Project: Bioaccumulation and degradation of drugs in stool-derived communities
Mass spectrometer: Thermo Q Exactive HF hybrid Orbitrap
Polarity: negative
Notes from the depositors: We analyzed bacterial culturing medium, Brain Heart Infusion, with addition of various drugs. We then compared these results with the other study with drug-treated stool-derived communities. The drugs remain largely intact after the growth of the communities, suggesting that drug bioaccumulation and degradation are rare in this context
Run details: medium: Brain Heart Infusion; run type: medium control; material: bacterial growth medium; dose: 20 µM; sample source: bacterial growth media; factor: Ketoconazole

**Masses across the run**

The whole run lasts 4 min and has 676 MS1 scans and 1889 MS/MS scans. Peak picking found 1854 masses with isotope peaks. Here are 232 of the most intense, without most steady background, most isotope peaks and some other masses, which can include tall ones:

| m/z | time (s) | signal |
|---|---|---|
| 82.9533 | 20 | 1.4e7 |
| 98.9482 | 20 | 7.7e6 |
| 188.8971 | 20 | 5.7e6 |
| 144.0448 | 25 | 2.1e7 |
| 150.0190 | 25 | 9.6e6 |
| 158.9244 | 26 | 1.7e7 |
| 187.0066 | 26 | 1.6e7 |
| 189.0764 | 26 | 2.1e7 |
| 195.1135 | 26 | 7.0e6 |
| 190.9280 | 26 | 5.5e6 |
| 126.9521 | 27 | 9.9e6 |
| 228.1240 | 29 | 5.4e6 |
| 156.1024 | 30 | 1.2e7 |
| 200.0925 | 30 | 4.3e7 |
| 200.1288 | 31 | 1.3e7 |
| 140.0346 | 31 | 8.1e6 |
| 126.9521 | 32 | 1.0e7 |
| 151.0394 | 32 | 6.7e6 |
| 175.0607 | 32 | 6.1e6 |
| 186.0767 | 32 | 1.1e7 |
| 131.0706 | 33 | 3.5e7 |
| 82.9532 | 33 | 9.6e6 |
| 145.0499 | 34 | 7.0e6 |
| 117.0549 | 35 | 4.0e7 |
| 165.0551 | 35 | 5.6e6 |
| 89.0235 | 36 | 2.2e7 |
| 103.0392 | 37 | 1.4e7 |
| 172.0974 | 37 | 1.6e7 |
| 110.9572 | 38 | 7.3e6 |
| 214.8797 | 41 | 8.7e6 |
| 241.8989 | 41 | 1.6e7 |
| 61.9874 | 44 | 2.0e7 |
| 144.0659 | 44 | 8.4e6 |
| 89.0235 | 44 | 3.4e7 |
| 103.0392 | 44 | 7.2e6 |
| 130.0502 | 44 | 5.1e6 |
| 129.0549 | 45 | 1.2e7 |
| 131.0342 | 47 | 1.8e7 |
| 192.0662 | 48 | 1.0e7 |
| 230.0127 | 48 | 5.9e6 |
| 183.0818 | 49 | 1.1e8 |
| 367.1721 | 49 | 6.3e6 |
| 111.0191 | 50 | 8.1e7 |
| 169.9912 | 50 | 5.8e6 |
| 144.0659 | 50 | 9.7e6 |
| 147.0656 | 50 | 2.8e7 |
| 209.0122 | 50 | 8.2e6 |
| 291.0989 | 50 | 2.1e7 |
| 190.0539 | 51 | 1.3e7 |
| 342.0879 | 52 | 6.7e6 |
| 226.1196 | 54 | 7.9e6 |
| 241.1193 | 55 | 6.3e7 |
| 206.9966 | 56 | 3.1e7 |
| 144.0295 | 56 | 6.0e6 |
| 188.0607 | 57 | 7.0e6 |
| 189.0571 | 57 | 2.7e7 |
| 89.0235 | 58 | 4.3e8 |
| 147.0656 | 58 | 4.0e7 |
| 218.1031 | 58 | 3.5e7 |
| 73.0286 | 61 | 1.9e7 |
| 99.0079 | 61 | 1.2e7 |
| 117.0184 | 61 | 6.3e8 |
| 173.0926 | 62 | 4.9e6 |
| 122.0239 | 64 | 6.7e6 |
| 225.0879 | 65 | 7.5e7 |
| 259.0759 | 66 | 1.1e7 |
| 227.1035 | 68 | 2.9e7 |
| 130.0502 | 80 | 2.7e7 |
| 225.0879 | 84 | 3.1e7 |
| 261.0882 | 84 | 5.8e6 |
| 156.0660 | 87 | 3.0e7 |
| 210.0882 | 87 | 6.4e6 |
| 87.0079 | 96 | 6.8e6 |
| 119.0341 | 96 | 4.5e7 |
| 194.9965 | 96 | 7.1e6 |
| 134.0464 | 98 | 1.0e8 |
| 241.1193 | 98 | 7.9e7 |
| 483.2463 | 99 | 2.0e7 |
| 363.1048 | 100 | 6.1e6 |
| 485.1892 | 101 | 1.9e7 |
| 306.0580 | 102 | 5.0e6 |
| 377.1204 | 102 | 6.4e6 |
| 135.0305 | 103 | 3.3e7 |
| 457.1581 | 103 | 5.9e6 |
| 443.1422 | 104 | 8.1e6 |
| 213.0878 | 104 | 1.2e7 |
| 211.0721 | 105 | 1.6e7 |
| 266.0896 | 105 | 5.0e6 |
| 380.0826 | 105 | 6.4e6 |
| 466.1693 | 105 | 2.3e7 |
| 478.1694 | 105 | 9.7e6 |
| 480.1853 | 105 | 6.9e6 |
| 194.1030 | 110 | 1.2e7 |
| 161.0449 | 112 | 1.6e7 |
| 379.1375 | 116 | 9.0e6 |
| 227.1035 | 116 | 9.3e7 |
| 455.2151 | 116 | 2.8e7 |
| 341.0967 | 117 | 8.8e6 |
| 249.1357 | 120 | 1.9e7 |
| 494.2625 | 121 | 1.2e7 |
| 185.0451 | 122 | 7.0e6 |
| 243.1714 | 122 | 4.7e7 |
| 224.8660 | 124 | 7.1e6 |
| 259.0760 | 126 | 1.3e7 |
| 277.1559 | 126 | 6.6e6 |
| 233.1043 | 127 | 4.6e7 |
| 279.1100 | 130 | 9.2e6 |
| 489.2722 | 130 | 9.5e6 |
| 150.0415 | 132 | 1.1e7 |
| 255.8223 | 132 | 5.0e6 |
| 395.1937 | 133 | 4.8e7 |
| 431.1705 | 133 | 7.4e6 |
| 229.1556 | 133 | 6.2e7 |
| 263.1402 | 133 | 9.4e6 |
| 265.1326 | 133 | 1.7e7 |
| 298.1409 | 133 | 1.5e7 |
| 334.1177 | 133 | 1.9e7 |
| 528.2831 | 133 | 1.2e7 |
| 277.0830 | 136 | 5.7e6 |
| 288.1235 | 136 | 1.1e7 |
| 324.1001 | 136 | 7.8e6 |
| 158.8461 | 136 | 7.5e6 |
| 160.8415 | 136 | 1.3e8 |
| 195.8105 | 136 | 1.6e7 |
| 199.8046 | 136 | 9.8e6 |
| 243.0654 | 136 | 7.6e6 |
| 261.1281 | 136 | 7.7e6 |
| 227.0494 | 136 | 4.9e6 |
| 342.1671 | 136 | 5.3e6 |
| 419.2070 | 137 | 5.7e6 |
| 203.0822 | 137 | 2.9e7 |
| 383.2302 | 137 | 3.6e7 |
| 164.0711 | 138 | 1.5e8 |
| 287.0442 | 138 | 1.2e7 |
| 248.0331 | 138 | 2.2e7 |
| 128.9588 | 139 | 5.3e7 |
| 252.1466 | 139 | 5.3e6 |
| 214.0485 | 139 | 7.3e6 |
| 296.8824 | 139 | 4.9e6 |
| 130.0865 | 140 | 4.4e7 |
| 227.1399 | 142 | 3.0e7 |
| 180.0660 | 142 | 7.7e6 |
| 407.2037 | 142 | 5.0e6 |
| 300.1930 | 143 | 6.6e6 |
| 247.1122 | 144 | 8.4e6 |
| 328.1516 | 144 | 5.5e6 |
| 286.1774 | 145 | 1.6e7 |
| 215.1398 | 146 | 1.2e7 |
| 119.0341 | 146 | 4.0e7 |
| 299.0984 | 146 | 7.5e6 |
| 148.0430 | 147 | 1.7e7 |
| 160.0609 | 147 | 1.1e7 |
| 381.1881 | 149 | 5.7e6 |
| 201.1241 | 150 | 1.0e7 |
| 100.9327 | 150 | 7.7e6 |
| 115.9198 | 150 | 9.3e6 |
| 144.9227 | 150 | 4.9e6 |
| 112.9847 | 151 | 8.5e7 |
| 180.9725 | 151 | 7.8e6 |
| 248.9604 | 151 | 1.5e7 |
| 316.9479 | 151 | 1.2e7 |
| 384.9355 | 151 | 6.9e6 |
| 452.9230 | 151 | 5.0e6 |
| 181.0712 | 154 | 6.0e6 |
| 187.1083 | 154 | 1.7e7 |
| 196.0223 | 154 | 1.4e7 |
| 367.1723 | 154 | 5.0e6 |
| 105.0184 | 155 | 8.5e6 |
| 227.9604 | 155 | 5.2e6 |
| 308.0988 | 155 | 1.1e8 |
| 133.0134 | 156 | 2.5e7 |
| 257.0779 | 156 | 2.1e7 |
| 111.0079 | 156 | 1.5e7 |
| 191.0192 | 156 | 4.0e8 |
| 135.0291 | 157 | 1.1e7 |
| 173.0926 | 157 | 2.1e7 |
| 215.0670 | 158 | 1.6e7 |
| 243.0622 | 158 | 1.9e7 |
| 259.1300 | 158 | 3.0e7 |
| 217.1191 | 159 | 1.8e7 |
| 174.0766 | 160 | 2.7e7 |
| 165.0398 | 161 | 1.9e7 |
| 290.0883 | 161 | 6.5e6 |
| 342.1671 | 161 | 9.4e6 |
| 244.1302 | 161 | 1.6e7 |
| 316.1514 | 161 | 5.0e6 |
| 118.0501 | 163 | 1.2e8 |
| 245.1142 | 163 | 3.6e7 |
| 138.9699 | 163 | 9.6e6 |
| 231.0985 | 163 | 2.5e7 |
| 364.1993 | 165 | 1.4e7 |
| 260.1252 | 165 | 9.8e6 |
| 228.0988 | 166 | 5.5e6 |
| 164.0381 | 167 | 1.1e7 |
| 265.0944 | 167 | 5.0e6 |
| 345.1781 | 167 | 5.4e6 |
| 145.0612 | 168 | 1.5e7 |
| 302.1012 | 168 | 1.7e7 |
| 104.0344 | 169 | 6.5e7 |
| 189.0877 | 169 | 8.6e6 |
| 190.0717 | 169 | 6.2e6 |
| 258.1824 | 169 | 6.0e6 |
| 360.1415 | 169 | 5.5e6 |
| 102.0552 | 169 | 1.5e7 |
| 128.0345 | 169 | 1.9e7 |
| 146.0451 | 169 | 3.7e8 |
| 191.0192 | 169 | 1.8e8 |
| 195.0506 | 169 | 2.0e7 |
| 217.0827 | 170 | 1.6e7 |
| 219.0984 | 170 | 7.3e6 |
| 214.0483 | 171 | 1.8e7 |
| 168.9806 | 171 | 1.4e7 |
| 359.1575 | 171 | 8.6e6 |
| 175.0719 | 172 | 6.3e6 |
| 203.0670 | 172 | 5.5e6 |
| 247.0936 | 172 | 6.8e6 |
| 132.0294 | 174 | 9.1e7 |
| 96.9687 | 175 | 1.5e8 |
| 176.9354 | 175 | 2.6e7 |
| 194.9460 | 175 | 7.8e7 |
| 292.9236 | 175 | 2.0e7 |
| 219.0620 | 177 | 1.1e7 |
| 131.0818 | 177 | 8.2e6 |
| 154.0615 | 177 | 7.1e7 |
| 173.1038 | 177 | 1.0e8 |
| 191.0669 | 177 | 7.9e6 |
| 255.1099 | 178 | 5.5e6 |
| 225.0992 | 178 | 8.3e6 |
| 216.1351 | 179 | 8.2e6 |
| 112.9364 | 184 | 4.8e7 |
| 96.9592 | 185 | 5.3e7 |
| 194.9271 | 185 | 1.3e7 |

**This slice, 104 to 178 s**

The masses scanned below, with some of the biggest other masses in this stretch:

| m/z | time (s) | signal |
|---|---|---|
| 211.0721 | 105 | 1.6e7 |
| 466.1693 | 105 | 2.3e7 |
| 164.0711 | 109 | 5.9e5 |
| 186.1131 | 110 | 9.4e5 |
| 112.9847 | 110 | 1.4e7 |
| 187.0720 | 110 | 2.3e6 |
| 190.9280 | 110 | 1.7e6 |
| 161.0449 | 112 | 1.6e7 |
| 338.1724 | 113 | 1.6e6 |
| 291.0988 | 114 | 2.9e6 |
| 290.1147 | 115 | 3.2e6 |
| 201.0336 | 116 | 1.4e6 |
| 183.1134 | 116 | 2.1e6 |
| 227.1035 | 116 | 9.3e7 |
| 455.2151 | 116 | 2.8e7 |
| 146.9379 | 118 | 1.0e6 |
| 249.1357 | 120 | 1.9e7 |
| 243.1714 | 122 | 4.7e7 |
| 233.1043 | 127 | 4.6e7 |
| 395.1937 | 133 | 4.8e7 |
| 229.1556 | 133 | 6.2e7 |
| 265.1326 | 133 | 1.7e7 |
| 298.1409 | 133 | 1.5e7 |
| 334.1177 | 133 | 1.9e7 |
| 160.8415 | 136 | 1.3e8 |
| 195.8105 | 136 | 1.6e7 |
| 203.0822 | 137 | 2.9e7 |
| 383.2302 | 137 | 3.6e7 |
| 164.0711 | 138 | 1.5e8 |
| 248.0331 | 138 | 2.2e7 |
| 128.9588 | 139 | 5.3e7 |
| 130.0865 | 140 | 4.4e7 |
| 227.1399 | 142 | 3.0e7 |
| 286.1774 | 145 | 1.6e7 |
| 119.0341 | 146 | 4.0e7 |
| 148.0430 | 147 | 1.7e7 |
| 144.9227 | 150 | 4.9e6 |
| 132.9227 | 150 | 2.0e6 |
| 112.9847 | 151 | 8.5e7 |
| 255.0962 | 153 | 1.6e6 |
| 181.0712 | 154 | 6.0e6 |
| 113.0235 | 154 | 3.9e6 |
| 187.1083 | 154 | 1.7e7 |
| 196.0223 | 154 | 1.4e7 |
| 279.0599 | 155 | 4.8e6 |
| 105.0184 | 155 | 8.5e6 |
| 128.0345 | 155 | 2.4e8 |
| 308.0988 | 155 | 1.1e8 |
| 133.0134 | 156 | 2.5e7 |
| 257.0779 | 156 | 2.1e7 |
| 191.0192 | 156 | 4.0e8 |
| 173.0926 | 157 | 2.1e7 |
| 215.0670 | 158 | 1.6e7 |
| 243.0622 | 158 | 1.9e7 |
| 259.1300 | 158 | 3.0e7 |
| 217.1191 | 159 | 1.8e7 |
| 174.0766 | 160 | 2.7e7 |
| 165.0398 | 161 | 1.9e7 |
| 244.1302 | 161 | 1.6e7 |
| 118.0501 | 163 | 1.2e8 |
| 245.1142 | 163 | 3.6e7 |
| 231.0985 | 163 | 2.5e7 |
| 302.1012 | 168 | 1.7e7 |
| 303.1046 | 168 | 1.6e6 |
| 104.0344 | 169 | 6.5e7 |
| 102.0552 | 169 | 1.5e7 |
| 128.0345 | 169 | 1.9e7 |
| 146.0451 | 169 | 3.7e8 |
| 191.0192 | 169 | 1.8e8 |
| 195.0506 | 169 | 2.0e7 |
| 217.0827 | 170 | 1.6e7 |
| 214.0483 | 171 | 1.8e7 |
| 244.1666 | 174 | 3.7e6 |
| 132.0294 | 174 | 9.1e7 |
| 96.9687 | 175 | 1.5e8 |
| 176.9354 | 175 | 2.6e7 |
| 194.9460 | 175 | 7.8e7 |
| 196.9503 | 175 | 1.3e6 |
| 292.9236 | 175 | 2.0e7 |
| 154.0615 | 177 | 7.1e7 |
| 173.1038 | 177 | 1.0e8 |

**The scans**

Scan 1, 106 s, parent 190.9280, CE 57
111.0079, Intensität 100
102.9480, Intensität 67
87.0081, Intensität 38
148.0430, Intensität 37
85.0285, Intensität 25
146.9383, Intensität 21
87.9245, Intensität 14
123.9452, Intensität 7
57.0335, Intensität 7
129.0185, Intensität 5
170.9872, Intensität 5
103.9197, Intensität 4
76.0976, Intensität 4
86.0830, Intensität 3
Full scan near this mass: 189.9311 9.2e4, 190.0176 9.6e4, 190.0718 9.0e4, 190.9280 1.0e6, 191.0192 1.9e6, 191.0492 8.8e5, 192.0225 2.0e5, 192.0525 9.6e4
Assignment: Likely inorganic or metal-containing ion. The spectrum may be mixed.

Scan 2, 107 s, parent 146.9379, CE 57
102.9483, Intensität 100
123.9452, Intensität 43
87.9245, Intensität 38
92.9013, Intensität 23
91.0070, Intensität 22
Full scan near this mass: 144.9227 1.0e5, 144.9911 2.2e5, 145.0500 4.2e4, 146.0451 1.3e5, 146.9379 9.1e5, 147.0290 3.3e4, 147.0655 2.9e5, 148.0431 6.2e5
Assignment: Likely inorganic or metal-containing ion.

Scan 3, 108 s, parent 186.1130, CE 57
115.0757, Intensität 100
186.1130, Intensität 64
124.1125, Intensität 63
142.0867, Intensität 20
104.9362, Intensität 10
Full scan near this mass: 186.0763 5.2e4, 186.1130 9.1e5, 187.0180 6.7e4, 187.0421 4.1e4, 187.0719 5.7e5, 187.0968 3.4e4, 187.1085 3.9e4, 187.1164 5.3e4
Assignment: C9H16NO3-; most likely C9H17NO3 as [M-H]-. No structure assigned. Likely class: Carboxylic acids and derivatives.
Ranked candidates for C9H17NO3 [M-H]-: 4-methyl-2-(2-oxopropylamino)pentanoic acid, CC(=O)CNC(CC(C)C)C(=O)O 50% | 3-methyl-2-(2-oxopropylamino)pentanoic acid, CCC(C)C(NCC(C)=O)C(=O)O 5% | none of these 45%
Peak formulas, by exact mass: m/z 115.0757 C6H11O2- | m/z 124.1125 C8H14N- | m/z 142.0867 C7H12NO2- | m/z 186.1130 C9H16NO3- (precursor)

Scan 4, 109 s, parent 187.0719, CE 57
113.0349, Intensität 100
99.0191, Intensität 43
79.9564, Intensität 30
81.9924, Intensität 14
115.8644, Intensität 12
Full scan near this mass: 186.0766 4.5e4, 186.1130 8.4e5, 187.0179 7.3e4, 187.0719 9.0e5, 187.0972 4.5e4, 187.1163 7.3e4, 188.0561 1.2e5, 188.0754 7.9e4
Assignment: Ion formula C7H11N2O4-; adduct and structure open.
Peak formulas, by exact mass: m/z 81.9924 C3NO2- | m/z 99.0191 C3H3N2O2- | m/z 113.0349 C4H5N2O2-

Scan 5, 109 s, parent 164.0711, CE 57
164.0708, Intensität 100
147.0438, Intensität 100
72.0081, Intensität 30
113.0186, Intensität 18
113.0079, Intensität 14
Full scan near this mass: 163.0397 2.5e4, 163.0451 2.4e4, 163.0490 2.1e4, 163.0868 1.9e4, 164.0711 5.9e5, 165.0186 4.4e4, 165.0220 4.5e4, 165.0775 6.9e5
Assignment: C9H10NO2-; most likely C9H11NO2 as [M-H]-. No structure assigned.
Ranked candidates for C9H11NO2 [M-H]-: Phenylalanine, NC(Cc1ccccc1)C(=O)O 12% | none of these 88%
Peak formulas, by exact mass: m/z 72.0081 C2H2NO2- | m/z 147.0438 C9H7O2- | m/z 164.0708 C9H10NO2- (precursor)

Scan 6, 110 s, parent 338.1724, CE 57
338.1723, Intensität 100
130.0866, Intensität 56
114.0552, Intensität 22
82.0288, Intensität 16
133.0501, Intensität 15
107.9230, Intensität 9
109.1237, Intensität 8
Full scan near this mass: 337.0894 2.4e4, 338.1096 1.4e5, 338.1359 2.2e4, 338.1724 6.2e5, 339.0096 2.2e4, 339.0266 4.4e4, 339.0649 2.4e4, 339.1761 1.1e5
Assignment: C16H24N3O5-; most likely C16H25N3O5 as [M-H]-. No structure assigned. This scan alone may not settle the call.
Ranked candidates for C16H25N3O5 [M-H]-: CCC(C)C(NC(=O)C1CCCN1C(=O)C1CCC(=O)N1)C(=O)O (in silico) 6% | CC(C)CC(NC(=O)C1CCCN1C(=O)C1CCC(=O)N1)C(=O)O (in silico) 4% | none of these 90%
Peak formulas, by exact mass: m/z 82.0288 C4H4NO- | m/z 114.0552 C5H8NO2- | m/z 130.0866 C6H12NO2- | m/z 133.0501 C5H9O4- | m/z 338.1723 C16H24N3O5- (precursor)

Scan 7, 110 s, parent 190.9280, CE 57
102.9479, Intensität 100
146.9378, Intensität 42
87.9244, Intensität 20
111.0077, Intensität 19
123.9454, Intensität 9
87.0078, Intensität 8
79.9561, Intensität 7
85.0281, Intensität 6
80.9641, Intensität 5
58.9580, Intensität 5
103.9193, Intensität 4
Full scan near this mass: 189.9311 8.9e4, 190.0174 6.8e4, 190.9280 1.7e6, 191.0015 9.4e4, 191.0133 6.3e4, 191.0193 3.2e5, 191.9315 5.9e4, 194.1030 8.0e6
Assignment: Likely inorganic or metal-containing ion.

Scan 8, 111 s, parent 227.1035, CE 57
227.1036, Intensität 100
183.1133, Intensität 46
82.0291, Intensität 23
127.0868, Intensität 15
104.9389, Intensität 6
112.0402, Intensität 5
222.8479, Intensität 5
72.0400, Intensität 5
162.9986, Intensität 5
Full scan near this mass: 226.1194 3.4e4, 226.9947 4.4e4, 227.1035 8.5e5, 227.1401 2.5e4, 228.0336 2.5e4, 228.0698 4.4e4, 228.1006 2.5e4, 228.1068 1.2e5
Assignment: [M-H]- of C10H16N2O4; probably Pyroglutamylvaline, CC(C)C(NC(=O)C1CCC(=O)N1)C(=O)O or a near isomer. Likely class: Carboxylic acids and derivatives.
Peak formulas, by exact mass: m/z 82.0291 C4H4NO- | m/z 112.0402 C5H6NO2- | m/z 127.0868 C6H11N2O- | m/z 183.1133 C9H15N2O2- | m/z 227.1036 C10H15N2O4- (precursor)

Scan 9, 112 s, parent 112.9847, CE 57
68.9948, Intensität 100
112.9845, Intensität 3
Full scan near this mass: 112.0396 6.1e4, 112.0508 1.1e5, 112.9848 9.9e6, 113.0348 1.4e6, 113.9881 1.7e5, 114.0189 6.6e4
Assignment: Tentatively Trifluoroacetic acid, O=C(O)C(F)(F)F (C2HF3O2, [M-H]-).
Ranked candidates for C2HF3O2 [M-H]-: Trifluoroacetic acid, O=C(O)C(F)(F)F 60% | none of these 40%
Peak formulas, by exact mass: m/z 68.9948 CF3- | m/z 112.9845 C2F3O2- (precursor)

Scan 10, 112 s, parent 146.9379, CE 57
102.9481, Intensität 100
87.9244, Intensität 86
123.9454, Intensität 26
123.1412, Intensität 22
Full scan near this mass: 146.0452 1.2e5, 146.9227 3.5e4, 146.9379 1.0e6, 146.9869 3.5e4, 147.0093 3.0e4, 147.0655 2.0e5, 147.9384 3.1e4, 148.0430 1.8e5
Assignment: Likely inorganic or metal-containing ion.

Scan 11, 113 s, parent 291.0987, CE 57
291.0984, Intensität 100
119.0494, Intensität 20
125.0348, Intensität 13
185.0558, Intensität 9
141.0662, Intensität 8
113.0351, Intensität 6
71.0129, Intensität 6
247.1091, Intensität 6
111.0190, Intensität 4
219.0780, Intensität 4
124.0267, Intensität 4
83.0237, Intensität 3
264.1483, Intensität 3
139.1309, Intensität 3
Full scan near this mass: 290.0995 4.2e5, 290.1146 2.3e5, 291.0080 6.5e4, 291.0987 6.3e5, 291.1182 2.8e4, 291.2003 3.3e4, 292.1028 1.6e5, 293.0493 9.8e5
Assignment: C14H15N2O5-; most likely C14H16N2O5 as [M-H]-. No structure assigned. Likely class: Carboxylic acids and derivatives.
Ranked candidates for C14H16N2O5 [M-H]-: O=C(O)CCC1NC(=O)C(Cc2ccc(O)cc2)NC1=O (in silico) 21% | none of these 79%
Peak formulas, by exact mass: m/z 71.0129 C3H3O2- | m/z 83.0237 C3H3N2O- | m/z 111.0190 C4H3N2O2- | m/z 113.0351 C4H5N2O2- | m/z 119.0494 C8H7O- | m/z 125.0348 C5H5N2O2- | m/z 141.0662 C6H9N2O2- | m/z 185.0558 C7H9N2O4- | m/z 219.0780 C11H11N2O3- | m/z 247.1091 C13H15N2O3- | m/z 291.0984 C14H15N2O5- (precursor)

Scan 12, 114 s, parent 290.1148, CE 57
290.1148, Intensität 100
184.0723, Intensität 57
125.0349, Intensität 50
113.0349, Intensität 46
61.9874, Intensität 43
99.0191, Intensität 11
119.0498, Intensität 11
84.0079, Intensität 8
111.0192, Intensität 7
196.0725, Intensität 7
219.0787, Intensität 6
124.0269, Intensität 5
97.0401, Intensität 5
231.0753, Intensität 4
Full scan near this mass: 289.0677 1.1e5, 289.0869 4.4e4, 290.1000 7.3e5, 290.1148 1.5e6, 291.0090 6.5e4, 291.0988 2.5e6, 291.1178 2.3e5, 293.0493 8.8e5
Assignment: Ion formula C14H16N3O4-; adduct and structure open. Likely class: Carboxylic acids and derivatives.
Peak formulas, by exact mass: m/z 84.0079 C3H2NO2- | m/z 97.0401 C4H5N2O- | m/z 99.0191 C3H3N2O2- | m/z 111.0192 C4H3N2O2- | m/z 113.0349 C4H5N2O2- | m/z 119.0498 C8H7O- | m/z 125.0349 C5H5N2O2- | m/z 184.0723 C7H10N3O3- | m/z 196.0725 C8H10N3O3- | m/z 231.0753 C12H11N2O3- | m/z 290.1148 C14H16N3O4- (precursor)

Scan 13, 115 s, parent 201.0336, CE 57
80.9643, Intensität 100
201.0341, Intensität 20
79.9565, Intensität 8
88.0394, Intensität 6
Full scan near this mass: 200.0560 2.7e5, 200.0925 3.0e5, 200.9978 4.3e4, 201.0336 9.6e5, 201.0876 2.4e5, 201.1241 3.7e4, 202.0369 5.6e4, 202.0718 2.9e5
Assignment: C7H9N2O3S-; most likely C7H10N2O3S as [M-H]-. No structure assigned.
Ranked candidates for C7H10N2O3S [M-H]-: (4-aminoanilino)methanesulfonic acid, Nc1ccc(NCS(=O)(=O)O)cc1 14% | (2,5-diaminophenyl)methanesulfonic acid, Nc1ccc(N)c(CS(=O)(=O)O)c1 7% | none of these 79%
Peak formulas, by exact mass: m/z 80.9643 HO3S- | m/z 88.0394 C3H6NO2- | m/z 201.0341 C7H9N2O3S- (precursor)

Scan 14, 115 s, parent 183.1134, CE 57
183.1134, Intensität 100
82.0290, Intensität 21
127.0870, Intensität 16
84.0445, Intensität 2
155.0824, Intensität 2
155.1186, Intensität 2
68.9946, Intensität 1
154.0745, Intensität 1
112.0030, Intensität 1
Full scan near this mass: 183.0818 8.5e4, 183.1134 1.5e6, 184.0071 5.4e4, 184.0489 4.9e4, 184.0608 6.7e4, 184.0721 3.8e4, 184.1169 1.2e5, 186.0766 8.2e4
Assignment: Elutes with scan 8, whose fragments include this mass, so it may be a piece broken off in the ion source. Without that clue: Ion formula C9H15N2O2-; adduct and structure open. Likely class: Carboxylic acids and derivatives. Possibly formed in the source.
Peak formulas, by exact mass: m/z 82.0290 C4H4NO- | m/z 84.0445 C4H6NO- | m/z 127.0870 C6H11N2O- | m/z 155.0824 C7H11N2O2- | m/z 155.1186 C8H15N2O- | m/z 183.1134 C9H15N2O2- (precursor)

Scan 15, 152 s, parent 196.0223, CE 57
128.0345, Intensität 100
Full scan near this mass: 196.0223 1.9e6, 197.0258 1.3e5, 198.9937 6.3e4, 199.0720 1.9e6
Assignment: C6H7NNaO5-; most likely C5H7NO3 as [M-H+HCOONa]-. No structure assigned. This ion alone may not settle the call.
Peak formulas, by exact mass: m/z 128.0345 C5H6NO3-

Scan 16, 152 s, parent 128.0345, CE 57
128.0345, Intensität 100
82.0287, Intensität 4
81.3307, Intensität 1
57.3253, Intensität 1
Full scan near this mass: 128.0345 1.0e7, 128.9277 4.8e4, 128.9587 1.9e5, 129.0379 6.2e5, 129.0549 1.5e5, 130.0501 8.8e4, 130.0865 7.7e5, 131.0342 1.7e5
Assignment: Elutes with scan 15, and together they fit one molecule, C5H7NO3, as [M-H+HCOONa]- there and [M-H]- here. That would make the ion C5H6NO3-.
Peak formulas, by exact mass: m/z 82.0287 C4H4NO- | m/z 128.0345 C5H6NO3- (precursor)

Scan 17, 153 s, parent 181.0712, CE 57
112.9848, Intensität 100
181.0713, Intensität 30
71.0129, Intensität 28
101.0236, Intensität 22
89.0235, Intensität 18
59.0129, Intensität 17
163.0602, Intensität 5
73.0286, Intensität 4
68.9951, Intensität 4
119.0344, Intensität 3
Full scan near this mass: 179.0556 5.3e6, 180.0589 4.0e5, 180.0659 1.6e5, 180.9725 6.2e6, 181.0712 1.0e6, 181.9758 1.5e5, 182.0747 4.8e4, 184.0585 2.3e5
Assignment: [M-H]- of C6H14O6; probably Mannitol, OCC(O)C(O)C(O)C(O)CO or a near isomer. The spectrum may be mixed.

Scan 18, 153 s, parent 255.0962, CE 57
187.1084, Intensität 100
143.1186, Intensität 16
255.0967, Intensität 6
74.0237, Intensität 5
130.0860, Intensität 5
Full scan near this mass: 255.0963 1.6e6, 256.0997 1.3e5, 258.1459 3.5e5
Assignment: C9H16N2NaO5-; most likely C8H16N2O3 as [M-H+HCOONa]-. No structure assigned. Likely class: Carboxylic acids and derivatives. This ion alone may not settle the call.
Peak formulas, by exact mass: m/z 74.0237 C2H4NO2- | m/z 130.0860 C6H12NO2- | m/z 143.1186 C7H15N2O- | m/z 187.1084 C8H15N2O3- | m/z 255.0967 C9H16N2NaO5- (precursor)

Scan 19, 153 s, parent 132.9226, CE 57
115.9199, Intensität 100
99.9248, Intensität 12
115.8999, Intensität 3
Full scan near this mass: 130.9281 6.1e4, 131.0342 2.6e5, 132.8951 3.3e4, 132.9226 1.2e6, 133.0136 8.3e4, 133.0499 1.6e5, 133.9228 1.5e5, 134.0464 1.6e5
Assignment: Probably not a sample metabolite as such: iron adduct ion, FeCHO4-. This scan alone may not settle the call.

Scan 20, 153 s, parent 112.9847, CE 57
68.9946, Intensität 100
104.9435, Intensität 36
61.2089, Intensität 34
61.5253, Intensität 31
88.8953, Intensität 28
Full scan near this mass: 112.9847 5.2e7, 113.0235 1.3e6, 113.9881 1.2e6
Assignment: Tentatively Trifluoroacetic acid, O=C(O)C(F)(F)F (C2HF3O2, [M-H]-). Some main peaks are unassigned, so the spectrum may be mixed.

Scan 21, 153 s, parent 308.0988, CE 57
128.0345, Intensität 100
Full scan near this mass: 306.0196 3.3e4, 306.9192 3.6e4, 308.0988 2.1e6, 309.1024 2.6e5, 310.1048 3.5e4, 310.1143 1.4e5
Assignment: Tentative composition C11H18NO9-.
Ranked candidates for C11H19NO9 [M-H]-: NC(CCC(=O)OC1OC(CO)C(O)C(O)C1O)C(=O)O 43% | none of these 57%
Peak formulas, by exact mass: m/z 128.0345 C5H6NO3-

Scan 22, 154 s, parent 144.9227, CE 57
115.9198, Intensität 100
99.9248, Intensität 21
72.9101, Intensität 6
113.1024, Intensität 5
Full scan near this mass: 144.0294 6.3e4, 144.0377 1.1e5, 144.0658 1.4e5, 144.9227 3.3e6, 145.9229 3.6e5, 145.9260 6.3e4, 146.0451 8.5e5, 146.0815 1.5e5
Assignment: Probably not a sample metabolite as such: iron adduct ion, FeC2HO4-. This scan alone may not settle the call.

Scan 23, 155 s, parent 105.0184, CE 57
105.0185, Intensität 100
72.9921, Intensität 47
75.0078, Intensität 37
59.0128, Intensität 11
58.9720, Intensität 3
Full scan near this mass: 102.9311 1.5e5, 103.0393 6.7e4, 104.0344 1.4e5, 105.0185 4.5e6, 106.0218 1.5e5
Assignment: Tentative composition C3H5O4-.
Peak formulas, by exact mass: m/z 59.0128 C2H3O2- | m/z 72.9921 C2HO3- | m/z 75.0078 C2H3O3- | m/z 105.0185 C3H5O4- (precursor)

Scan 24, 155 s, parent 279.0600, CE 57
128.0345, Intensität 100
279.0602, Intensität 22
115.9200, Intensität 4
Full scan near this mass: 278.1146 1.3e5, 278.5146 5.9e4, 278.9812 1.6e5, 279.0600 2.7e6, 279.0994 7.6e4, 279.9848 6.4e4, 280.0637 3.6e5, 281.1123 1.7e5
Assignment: Appears at about the same time as scan 15, and together they fit one molecule, C5H7NO3, as [M-H+HCOONa]- there and [2M+Na-2H]- here. From this scan alone: [M+Na-2H]- of C10H14N2O6; a weak lead is PyroGlu-Glu, O=C(O)CCC(NC(=O)C1CCC(=O)N1)C(=O)O or something close to it. Likely class: Carboxylic acids and derivatives. This ion alone may not settle the call.
Peak formulas, by exact mass: m/z 128.0345 C5H6NO3- | m/z 279.0602 C10H12N2NaO6- (precursor)

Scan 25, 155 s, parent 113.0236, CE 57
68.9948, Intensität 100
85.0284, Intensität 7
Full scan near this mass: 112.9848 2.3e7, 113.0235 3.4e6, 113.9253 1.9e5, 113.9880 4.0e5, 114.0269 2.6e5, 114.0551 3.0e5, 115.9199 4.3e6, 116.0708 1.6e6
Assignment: Ion formula C5H5O3-; adduct and structure open. This scan alone may not settle the call. Some main peaks are unassigned, so the spectrum may be mixed. The spectrum may be mixed.

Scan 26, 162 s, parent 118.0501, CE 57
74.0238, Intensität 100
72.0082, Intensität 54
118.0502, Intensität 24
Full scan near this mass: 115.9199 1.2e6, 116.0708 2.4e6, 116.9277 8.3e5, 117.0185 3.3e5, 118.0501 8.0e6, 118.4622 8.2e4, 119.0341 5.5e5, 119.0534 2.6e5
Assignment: [M-H]- of C4H9NO3, probably threonine, CC(O)C(N)C(=O)O.
Ranked candidates for C4H9NO3 [M-H]-: threonine, CC(O)C(N)C(=O)O 86% | 2,3-dihydroxybutanamide, CC(O)C(O)C(N)=O 4% | none of these 10%
Peak formulas, by exact mass: m/z 72.0082 C2H2NO2- | m/z 74.0238 C2H4NO2- glycinate | m/z 118.0502 C4H8NO3- (precursor)

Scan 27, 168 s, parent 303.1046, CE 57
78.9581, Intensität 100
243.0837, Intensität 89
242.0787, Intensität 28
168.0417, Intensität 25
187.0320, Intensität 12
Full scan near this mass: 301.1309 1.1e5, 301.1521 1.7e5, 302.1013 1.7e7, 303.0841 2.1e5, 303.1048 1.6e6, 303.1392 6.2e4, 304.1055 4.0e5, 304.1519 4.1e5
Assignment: C9H21NO8P-; most likely C7H18NO6P as [M+CH3COO]-. No structure assigned. Likely class: Organic phosphoric acids and derivatives. What was isolated is the M+1 isotope of that ion.

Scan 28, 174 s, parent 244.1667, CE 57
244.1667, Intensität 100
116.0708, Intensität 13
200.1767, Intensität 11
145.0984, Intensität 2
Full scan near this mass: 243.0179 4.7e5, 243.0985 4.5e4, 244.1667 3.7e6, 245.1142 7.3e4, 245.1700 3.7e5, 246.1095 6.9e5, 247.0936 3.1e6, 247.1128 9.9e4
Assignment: [M-H]- of C11H23N3O3; a weak lead is Lysylvaline, CC(C)C(NC(=O)C(N)CCCCN)C(=O)O or something close to it. Likely class: Carboxylic acids and derivatives.
Peak formulas, by exact mass: m/z 116.0708 C5H10NO2- | m/z 145.0984 C6H13N2O2- | m/z 200.1767 C10H22N3O- | m/z 244.1667 C11H22N3O3- (precursor)

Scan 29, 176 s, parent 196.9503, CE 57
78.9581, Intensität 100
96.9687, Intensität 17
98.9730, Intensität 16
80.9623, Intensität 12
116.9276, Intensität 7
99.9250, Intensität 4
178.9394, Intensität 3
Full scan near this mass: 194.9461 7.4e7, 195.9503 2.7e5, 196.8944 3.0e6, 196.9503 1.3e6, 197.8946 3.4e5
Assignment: Likely inorganic or metal-containing ion. The spectrum may be mixed.

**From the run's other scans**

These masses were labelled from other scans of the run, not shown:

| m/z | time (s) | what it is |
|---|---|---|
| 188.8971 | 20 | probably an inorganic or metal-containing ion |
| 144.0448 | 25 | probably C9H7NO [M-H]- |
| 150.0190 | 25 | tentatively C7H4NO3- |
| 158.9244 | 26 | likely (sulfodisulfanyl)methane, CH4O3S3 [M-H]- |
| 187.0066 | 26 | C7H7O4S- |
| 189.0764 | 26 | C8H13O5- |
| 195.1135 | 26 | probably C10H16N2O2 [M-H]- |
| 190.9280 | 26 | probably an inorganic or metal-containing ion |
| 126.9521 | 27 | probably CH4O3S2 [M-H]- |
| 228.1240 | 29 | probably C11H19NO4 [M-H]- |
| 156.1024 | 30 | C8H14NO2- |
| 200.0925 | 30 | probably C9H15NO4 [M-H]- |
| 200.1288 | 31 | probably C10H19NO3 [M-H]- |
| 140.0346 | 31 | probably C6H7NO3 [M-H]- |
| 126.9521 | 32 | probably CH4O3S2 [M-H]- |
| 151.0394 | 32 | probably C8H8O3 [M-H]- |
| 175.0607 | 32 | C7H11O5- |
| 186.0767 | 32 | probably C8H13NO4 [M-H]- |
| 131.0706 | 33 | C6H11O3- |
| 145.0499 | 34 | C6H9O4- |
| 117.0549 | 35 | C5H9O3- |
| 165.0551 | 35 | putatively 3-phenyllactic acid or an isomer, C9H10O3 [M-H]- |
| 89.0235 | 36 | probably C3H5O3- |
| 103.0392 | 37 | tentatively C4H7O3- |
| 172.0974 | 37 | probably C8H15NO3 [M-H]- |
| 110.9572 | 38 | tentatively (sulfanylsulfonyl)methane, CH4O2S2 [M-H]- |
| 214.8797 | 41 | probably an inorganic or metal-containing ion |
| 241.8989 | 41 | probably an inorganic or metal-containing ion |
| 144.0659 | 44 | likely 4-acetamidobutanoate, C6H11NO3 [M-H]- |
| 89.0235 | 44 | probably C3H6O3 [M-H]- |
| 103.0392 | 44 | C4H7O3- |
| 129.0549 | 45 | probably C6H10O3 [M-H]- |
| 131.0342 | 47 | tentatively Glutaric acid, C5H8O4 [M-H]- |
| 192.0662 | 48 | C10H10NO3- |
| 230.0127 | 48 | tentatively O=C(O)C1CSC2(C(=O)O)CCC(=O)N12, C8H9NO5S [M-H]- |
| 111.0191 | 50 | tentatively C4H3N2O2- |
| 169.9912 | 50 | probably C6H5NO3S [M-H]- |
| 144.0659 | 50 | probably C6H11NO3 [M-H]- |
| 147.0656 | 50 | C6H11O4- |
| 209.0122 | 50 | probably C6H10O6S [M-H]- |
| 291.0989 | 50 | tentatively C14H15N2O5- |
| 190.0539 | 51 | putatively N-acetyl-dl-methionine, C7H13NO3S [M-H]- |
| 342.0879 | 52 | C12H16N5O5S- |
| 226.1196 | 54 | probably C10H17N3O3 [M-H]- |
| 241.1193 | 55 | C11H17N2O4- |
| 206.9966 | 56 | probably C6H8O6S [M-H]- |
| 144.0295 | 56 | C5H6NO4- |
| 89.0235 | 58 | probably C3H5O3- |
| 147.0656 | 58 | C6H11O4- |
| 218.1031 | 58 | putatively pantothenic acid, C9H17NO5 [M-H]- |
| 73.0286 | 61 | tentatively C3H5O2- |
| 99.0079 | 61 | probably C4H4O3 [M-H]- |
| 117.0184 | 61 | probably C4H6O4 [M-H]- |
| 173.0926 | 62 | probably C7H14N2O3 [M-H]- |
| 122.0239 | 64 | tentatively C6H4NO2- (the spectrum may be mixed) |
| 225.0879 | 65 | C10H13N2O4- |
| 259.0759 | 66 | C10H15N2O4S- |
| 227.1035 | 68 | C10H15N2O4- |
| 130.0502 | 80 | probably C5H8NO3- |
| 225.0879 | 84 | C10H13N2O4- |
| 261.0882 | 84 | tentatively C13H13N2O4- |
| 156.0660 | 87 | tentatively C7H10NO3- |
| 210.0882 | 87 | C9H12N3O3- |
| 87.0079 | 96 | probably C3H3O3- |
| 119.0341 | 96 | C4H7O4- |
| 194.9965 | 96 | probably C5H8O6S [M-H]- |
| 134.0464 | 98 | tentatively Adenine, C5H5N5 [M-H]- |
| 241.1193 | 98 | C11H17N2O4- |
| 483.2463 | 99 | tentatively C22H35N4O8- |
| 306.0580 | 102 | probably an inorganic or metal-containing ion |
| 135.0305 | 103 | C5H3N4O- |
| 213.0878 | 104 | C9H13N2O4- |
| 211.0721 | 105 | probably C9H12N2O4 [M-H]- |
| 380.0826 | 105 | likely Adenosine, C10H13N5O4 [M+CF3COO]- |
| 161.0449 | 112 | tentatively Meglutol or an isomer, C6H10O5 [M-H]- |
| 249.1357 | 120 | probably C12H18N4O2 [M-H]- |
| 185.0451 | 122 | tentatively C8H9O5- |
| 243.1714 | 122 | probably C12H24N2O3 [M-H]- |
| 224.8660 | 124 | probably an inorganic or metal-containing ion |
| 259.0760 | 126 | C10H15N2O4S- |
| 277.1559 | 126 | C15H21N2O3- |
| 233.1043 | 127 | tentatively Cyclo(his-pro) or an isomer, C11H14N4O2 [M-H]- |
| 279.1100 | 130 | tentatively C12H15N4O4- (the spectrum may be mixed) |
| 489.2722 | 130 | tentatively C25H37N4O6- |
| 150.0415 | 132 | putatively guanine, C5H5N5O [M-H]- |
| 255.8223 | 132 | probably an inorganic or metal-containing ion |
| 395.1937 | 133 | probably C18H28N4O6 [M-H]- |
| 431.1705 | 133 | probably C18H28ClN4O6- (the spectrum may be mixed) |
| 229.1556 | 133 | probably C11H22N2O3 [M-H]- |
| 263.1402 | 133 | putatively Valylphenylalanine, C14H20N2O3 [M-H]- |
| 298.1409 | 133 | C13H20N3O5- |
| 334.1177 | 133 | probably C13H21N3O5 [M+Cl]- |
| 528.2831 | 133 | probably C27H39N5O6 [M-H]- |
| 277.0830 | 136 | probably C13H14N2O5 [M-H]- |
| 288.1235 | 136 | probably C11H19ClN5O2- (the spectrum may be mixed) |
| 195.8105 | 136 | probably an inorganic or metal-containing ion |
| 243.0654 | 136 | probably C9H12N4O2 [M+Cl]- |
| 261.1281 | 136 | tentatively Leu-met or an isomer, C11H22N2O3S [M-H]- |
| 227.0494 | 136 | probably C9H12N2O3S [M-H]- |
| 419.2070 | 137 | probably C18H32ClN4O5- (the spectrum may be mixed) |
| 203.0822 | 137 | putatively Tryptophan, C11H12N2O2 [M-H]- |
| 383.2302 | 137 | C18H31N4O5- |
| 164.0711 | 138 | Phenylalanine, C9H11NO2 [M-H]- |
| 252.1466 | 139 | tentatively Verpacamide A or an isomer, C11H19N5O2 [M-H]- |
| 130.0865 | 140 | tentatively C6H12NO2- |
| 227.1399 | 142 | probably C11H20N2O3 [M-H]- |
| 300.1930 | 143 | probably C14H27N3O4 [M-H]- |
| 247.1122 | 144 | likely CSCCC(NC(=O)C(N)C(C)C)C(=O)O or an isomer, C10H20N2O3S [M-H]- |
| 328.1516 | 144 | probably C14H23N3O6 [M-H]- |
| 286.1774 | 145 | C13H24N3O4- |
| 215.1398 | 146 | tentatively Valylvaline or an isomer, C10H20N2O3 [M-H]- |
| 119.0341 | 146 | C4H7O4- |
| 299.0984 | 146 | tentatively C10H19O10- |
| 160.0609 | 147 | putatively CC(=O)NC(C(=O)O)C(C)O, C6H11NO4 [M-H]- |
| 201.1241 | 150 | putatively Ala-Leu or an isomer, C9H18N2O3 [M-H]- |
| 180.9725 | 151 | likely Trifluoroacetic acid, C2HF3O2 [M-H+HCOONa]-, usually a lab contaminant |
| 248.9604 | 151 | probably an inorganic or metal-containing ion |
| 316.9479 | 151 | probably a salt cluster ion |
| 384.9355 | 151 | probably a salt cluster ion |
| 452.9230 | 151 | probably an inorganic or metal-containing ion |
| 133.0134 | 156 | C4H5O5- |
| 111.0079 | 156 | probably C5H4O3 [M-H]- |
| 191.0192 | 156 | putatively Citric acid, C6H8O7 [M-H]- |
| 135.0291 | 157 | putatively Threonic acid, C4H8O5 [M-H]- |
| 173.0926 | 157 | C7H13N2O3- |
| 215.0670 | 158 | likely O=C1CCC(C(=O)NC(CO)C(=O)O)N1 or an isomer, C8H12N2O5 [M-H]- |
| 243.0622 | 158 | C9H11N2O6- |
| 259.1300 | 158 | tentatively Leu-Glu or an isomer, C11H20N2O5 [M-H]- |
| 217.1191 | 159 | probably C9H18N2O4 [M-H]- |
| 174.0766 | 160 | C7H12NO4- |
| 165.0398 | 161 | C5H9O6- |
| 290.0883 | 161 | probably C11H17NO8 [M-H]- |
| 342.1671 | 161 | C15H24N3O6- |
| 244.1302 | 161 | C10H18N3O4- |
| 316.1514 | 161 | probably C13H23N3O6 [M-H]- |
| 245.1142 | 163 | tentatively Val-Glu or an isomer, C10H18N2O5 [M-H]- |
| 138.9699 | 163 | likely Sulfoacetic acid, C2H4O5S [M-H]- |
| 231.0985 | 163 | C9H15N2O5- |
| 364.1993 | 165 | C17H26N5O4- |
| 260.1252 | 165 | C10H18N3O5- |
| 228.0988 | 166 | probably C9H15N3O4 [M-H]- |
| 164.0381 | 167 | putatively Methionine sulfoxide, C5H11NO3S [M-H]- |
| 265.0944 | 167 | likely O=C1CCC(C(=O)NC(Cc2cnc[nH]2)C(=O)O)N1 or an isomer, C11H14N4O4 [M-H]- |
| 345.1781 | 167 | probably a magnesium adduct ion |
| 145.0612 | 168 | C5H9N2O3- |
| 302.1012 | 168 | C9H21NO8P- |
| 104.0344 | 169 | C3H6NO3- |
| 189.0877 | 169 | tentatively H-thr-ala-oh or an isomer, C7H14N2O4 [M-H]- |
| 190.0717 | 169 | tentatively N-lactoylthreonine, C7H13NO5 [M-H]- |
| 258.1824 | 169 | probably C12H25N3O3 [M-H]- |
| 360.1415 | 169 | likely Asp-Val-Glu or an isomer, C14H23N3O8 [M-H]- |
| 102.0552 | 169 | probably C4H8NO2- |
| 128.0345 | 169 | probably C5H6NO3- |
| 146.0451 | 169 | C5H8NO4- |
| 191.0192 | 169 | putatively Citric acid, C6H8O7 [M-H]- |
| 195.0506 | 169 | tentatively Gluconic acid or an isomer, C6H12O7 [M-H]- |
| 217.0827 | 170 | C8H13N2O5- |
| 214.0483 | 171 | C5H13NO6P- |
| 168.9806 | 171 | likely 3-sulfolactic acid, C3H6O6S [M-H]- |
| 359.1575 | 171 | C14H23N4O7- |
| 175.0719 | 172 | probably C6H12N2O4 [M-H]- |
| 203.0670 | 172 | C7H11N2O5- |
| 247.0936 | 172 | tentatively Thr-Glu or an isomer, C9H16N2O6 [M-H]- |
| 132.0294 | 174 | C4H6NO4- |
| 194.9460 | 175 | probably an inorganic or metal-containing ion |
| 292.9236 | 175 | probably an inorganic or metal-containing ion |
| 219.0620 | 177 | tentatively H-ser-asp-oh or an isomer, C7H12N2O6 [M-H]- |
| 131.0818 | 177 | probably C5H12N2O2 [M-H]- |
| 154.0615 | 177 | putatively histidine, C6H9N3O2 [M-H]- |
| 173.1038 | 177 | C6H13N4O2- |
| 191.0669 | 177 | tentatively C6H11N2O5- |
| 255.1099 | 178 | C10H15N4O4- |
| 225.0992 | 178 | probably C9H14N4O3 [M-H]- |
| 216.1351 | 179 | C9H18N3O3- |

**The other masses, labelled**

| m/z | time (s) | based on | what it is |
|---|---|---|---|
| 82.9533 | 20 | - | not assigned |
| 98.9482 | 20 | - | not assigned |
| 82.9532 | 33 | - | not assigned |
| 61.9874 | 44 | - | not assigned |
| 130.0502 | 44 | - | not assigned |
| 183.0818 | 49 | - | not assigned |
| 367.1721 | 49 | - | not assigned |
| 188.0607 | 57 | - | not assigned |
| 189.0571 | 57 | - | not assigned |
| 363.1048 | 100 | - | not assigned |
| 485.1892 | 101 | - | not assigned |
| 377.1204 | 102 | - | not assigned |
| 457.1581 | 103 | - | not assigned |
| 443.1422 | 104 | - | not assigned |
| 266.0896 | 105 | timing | probably [M-H]- of the molecule that gives 380.0826 (likely Adenosine) |
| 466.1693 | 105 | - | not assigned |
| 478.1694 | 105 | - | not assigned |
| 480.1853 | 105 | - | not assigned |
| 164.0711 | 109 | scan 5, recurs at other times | probably C9H11NO2 [M-H]- (perhaps background, or a peak's tail) |
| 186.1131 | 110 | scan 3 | probably C9H17NO3 [M-H]- |
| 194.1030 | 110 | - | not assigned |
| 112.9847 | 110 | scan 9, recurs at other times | tentatively Trifluoroacetic acid, C2HF3O2 [M-H]-, usually a lab contaminant (perhaps background, or a peak's tail) |
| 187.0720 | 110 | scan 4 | C7H11N2O4- |
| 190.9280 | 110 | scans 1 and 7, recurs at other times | probably an inorganic or metal-containing ion (perhaps background, or a peak's tail) |
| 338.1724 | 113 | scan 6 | probably C16H25N3O5 [M-H]- |
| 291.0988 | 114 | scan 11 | probably C14H16N2O5 [M-H]- |
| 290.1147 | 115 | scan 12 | C14H16N3O4- |
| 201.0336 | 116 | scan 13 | probably C7H10N2O3S [M-H]- |
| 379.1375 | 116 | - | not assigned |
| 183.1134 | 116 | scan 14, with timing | C9H15N2O2-, probably an in-source fragment of the molecule that gives 227.1035 (likely Pyroglutamylvaline or an isomer) |
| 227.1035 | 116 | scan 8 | likely Pyroglutamylvaline or an isomer, C10H16N2O4 [M-H]- |
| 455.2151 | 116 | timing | probably [2M-H]- of the molecule that gives 227.1035 (likely Pyroglutamylvaline or an isomer) |
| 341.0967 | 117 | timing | probably [M+CF3COO]- of the molecule that gives 227.1035 (likely Pyroglutamylvaline or an isomer) |
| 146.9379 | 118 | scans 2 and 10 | probably an inorganic or metal-containing ion |
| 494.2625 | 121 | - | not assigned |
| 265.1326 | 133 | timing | probably [M+Cl]- of the molecule that gives 229.1556 (C11H22N2O3) |
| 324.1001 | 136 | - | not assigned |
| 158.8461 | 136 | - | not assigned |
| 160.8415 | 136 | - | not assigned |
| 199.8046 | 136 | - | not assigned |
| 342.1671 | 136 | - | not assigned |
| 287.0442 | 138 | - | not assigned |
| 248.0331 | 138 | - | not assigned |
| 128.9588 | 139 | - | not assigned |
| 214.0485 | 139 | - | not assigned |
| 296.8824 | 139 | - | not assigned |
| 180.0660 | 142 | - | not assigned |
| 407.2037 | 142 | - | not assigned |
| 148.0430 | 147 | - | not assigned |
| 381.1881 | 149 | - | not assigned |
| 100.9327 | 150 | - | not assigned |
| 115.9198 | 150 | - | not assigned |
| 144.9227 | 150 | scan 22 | probably an iron adduct ion |
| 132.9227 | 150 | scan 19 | probably an iron adduct ion |
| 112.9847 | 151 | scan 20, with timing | probably [M-H]- of the molecule that gives 180.9725 (likely Trifluoroacetic acid), usually a lab contaminant |
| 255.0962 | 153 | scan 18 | probably C8H16N2O3 [M-H+HCOONa]- |
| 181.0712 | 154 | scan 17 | likely Mannitol or an isomer, C6H14O6 [M-H]- (the spectrum may be mixed) |
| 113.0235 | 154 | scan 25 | probably C5H5O3- (the spectrum may be mixed) |
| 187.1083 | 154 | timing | probably [M-H]- of the molecule that gives 255.0962 (C8H16N2O3) |
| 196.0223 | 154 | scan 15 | probably C5H7NO3 [M-H+HCOONa]- |
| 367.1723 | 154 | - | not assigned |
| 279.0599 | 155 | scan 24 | tentatively PyroGlu-Glu or an isomer, C10H14N2O6 [M+Na-2H]- |
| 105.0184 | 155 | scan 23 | tentatively C3H5O4- |
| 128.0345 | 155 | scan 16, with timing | probably [M-H]- of the molecule that gives 196.0223 (C5H7NO3) |
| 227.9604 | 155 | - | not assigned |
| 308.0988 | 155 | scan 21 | tentatively C11H18NO9- |
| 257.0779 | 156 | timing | probably [M-H]- of the molecule that gives 279.0599 (tentatively PyroGlu-Glu or an isomer) |
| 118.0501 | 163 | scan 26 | likely threonine, C4H9NO3 [M-H]- |
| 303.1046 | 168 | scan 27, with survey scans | probably an isotope peak of 302.1012 |
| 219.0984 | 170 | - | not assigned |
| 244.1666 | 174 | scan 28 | tentatively Lysylvaline or an isomer, C11H23N3O3 [M-H]- |
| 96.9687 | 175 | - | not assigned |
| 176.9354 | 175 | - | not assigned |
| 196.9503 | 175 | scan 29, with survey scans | probably an isotope peak of 194.9460 |
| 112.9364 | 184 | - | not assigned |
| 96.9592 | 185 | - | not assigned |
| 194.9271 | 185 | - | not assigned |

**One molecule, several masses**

- At 105 s, 2 masses probably come from one molecule, likely Adenosine (C10H13N5O4): 380.0826 [M+CF3COO]- and 266.0896 [M-H]-.
- At 116 s, 4 masses probably come from one molecule, likely Pyroglutamylvaline or an isomer (C10H16N2O4): 227.1035 [M-H]-, 341.0967 [M+CF3COO]-, 455.2151 [2M-H]- and 183.1134 fragment.
- At 133 s, 2 masses probably come from one molecule, C11H22N2O3: 229.1556 [M-H]- and 265.1326 [M+Cl]-.
- At 151 s, 2 masses probably come from one molecule, likely Trifluoroacetic acid (C2HF3O2), usually a lab contaminant: 180.9725 [M-H+HCOONa]- and 112.9847 [M-H]-.
- At 153 s, 2 masses probably come from one molecule, C8H16N2O3: 255.0962 [M-H+HCOONa]- and 187.1083 [M-H]-.
- At 154 s, 2 masses probably come from one molecule, C5H7NO3: 196.0223 [M-H+HCOONa]- and 128.0345 [M-H]-.
- At 155 s, 2 masses probably come from one molecule, tentatively PyroGlu-Glu or an isomer (C10H14N2O6): 279.0599 [M+Na-2H]- and 257.0779 [M-H]-.